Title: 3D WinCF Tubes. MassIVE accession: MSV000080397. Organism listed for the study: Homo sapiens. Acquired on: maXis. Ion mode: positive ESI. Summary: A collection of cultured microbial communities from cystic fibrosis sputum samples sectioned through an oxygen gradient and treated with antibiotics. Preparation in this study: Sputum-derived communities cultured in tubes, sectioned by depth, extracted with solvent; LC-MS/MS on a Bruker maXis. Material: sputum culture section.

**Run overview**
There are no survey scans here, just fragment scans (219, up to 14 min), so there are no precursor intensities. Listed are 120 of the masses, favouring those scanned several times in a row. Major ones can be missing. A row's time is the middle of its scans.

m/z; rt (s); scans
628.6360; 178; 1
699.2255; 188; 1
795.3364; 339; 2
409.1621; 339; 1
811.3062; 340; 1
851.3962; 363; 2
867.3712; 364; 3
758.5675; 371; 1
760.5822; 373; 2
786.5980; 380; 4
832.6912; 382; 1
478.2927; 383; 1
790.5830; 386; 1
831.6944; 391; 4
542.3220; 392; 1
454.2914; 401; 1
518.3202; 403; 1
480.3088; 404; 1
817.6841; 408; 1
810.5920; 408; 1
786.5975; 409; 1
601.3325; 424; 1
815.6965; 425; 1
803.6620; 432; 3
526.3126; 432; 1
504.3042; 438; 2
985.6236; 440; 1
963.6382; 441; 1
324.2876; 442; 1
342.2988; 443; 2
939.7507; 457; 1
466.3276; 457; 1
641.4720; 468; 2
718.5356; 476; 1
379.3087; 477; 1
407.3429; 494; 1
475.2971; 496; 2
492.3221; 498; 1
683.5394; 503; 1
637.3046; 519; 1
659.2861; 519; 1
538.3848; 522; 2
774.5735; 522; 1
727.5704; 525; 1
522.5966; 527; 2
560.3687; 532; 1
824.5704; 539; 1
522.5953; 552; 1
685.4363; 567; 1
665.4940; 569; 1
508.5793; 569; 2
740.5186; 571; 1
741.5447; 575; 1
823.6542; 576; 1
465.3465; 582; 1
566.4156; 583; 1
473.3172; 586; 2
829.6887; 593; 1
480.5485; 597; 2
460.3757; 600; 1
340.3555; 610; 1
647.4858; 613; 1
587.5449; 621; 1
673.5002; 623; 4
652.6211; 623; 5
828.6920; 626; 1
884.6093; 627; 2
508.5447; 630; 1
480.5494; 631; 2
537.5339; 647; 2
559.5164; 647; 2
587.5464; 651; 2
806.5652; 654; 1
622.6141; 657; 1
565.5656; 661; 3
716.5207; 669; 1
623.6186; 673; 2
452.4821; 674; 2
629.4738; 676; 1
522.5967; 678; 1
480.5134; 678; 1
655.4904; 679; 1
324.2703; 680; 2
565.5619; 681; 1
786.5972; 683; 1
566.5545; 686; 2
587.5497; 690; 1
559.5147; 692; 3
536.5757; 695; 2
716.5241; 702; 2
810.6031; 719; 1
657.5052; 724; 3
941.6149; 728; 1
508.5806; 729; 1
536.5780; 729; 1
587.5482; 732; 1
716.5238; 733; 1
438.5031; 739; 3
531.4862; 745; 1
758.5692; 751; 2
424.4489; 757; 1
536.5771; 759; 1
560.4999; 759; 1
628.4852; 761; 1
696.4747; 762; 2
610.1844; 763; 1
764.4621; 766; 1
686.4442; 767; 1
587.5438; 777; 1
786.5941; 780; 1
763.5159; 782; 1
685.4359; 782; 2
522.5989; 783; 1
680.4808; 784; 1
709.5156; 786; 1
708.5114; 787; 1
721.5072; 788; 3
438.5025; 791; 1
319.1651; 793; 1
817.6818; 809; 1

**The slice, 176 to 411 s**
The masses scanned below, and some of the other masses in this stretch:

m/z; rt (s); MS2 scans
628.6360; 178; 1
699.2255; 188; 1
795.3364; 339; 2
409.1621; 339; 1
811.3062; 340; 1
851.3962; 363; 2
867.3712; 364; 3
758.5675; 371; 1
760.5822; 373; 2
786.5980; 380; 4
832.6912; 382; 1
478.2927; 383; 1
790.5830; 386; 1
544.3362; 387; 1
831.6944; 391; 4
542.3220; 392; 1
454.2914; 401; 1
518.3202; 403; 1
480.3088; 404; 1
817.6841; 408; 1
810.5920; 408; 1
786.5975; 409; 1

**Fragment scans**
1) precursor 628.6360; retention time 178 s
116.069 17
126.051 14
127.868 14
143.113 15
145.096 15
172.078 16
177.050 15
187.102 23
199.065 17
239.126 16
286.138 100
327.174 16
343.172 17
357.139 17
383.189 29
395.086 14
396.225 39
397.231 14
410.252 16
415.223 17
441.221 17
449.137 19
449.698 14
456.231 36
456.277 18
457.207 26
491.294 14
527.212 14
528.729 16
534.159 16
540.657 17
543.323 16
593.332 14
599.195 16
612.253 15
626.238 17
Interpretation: Small ions: 145.096 C6H13N2O2+, 116.069 C5H10NO2+.

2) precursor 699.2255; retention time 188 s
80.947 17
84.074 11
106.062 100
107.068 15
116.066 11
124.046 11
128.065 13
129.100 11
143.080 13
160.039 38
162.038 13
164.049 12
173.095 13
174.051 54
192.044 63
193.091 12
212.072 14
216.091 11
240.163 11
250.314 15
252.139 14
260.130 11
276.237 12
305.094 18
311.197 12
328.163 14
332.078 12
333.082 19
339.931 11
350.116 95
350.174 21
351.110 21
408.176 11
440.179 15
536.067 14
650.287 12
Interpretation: Fragments: 174.051 C5H8N3O4+, 160.039 C9H6NO2+, 80.947 HOS2+. Ion formula probably C32H39N6O8S2+.

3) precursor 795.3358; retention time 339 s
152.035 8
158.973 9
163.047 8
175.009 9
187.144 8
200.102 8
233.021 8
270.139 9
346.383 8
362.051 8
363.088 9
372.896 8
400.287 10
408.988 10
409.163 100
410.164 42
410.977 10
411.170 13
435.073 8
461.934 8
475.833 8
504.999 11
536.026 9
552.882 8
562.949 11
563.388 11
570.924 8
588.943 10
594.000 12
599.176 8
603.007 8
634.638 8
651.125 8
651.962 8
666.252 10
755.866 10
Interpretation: Ion formula probably C44H52NaO12+. Another ion of the same compound would help confirm this.

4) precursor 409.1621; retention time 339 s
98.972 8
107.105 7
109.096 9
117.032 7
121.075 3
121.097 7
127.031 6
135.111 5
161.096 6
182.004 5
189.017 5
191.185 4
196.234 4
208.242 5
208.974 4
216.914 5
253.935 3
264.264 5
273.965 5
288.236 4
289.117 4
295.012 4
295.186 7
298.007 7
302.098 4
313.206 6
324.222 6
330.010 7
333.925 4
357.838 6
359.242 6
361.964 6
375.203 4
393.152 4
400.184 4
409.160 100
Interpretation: Ion formula probably C22H26NaO6+. This scan alone may not settle the call.

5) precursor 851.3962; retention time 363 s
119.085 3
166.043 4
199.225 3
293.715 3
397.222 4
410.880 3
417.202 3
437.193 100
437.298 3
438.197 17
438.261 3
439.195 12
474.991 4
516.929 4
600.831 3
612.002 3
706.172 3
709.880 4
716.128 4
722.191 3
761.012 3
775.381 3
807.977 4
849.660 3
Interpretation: Ion formula probably C48H60NaO12+. This scan alone may not settle the call.

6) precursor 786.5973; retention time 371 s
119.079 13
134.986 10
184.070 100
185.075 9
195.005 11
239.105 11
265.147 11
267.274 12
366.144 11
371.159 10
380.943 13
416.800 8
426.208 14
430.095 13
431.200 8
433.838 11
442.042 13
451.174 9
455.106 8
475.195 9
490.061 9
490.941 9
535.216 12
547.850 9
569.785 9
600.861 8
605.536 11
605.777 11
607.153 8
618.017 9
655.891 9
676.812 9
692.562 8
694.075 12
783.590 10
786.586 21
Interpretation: Fragment formulas: 692.562 C38H79NO7P+, 371.159 C18H28O6P+, 366.144 C18H25NO5P+, 195.005 C5H8O6P+. Ion formula probably C44H85NO8P+.

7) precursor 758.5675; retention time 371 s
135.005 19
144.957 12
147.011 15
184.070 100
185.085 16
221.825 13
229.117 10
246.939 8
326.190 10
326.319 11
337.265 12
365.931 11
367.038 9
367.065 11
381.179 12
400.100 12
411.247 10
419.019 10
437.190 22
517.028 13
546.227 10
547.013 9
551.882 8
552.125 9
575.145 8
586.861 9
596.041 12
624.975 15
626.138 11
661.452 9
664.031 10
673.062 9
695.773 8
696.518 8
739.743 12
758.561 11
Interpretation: Ion formula probably C42H81NO8P+.

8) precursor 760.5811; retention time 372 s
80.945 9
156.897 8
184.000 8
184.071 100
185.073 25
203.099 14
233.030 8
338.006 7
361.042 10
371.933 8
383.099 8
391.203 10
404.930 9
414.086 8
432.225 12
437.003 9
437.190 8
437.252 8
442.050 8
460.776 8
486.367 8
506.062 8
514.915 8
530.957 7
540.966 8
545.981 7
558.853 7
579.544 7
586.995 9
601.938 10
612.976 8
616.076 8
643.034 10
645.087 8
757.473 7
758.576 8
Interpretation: Peaks explained: 579.544 C41H71O+, 486.367 C27H53NO4P+, 184.000 C3H7NO6P+. [M+H]+ of PC 34:1, C42H82NO8P (rule-based lipid annotation).

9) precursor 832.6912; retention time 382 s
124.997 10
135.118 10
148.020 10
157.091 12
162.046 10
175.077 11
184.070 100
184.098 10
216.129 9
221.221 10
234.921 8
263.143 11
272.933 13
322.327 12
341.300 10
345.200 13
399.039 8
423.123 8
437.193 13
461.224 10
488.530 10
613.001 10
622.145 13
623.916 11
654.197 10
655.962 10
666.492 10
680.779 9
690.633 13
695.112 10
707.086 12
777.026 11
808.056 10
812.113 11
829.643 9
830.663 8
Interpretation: Ion formula probably C47H96N2O7P+. The selected precursor is its M+1 isotope peak.

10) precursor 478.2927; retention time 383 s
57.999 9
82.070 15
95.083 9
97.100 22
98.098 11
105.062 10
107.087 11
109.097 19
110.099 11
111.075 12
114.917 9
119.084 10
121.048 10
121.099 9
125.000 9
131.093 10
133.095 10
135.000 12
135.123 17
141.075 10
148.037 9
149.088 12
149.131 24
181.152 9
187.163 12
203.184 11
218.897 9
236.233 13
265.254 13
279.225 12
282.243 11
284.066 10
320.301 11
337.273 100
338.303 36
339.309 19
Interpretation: Fragment formulas: 338.303 C21H40NO2+, 337.273 C21H37O3+, 149.131 C11H17+. LPE 18:2, C23H44NO7P, [M+H]+; lysophosphatidylethanolamine by its class-specific fragments. The chain is known only by its carbons and double bonds.

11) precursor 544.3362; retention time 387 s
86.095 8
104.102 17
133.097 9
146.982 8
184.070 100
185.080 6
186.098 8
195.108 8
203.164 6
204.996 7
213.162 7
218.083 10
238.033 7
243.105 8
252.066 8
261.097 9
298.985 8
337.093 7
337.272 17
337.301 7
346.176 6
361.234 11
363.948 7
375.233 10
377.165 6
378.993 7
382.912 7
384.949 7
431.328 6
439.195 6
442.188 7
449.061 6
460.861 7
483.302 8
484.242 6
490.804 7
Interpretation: Ion formula C28H51NO7P+; adduct and structure open. This scan alone may not settle the call.

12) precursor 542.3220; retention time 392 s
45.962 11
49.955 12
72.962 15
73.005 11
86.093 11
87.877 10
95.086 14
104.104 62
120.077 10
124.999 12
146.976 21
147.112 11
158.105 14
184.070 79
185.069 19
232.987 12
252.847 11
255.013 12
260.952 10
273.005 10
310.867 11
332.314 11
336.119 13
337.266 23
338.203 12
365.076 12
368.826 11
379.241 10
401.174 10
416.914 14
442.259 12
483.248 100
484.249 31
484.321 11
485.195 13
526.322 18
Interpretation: Fragment formulas: 483.248 C23H41NaO7P+, 332.314 C19H42NO3+, 120.077 C6H11NNa+, 95.086 C7H11+. Tentatively the lipid LPC 18:2 (C26H50NO7P, [M+Na]+).

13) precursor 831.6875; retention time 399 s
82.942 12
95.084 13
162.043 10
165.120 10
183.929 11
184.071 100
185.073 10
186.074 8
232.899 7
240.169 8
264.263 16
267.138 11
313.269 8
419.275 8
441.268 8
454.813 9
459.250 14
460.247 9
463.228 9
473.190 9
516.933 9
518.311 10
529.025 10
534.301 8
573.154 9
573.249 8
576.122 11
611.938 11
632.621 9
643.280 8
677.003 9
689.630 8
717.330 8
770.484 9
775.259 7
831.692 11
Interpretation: Tentatively the lipid SM 42:1;O3 (C47H95N2O7P, [M+H]+). This scan alone may not settle the call.

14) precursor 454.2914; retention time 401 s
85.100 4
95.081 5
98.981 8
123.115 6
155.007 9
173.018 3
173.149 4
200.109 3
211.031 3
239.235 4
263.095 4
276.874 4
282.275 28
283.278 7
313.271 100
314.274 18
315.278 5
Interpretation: Fragments: 313.271 C19H37O3+, 123.115 C9H15+. [M+H]+ of LPE 16:0, C21H44NO7P (rule-based lipid annotation). Branching and the place of the chain on the backbone are not determined.

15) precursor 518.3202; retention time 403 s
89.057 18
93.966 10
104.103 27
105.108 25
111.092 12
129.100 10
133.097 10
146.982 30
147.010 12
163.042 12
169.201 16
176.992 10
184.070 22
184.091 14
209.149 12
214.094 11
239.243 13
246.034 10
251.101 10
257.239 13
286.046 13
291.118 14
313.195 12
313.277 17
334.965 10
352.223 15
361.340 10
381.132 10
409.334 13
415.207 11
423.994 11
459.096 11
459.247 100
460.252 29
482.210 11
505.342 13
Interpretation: Fragment formulas: 459.247 C21H41NaO7P+, 361.340 C23H46NaO+, 209.149 C11H22NaO2+, 176.992 C3H7NaO5P+. Ion formula probably C24H50NNaO7P+. Likely class: Glycerophospholipids.

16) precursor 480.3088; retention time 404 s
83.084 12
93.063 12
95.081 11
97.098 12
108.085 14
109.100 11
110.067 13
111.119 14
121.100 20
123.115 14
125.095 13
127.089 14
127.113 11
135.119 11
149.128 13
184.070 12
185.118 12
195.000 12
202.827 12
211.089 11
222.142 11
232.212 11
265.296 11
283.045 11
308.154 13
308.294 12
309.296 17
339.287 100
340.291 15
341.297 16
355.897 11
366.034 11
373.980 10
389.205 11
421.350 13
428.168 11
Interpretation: Assigned ions: 339.287 C21H39O3+, 123.115 C9H15+, 121.100 C9H13+. Ion formula probably C23H47NO7P+.

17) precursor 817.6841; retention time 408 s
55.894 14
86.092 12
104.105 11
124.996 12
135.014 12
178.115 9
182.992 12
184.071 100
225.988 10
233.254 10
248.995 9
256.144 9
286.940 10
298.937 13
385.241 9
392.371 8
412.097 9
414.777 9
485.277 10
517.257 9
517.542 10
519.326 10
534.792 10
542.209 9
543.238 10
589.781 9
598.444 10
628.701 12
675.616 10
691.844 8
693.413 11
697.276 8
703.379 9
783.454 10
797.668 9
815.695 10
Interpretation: Ion formula probably C46H94N2O7P+. This scan alone may not settle the call.

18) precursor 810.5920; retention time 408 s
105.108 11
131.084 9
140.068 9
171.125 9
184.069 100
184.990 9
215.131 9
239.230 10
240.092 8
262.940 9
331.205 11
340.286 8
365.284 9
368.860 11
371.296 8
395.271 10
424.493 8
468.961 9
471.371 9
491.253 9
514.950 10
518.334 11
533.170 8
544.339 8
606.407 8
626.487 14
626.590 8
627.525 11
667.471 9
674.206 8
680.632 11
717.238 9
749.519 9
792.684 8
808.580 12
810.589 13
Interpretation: Ion formula probably C44H86NNaO8P+. Another ion of the same compound would help confirm this.

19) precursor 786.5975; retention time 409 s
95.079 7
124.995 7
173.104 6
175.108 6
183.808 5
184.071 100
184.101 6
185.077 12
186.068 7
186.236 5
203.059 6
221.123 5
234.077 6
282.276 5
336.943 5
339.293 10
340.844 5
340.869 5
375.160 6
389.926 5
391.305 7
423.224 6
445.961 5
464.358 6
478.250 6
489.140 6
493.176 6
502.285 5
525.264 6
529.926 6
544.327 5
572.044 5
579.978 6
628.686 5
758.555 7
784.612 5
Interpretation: Level 3: PC 36:2 | C44H84NO8P | [M+H]+.

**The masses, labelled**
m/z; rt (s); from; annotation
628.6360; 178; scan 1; unassigned
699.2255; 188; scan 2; tentatively C32H39N6O8S2+
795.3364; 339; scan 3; tentatively C44H52NaO12+
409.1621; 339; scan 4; tentatively C22H26NaO6+
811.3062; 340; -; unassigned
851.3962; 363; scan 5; tentatively C48H60NaO12+
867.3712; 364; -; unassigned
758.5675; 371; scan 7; tentatively C42H81NO8P+
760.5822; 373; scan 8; PC 34:1, C42H82NO8P [M+H]+
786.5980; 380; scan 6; tentatively C44H85NO8P+
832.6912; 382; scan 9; perhaps an isotope peak of C47H96N2O7P+
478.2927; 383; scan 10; LPE 18:2, C23H44NO7P [M+H]+
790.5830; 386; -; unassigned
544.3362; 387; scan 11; probably C28H51NO7P+
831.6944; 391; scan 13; tentatively SM 42:1;O3, C47H95N2O7P [M+H]+
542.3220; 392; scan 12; tentatively LPC 18:2, C26H50NO7P [M+Na]+
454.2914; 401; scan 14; LPE 16:0, C21H44NO7P [M+H]+
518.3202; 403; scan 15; tentatively C24H50NNaO7P+
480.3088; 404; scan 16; tentatively C23H47NO7P+
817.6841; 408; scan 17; tentatively C46H94N2O7P+
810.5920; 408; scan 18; tentatively C44H86NNaO8P+
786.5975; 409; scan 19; PC 36:2, C44H84NO8P [M+H]+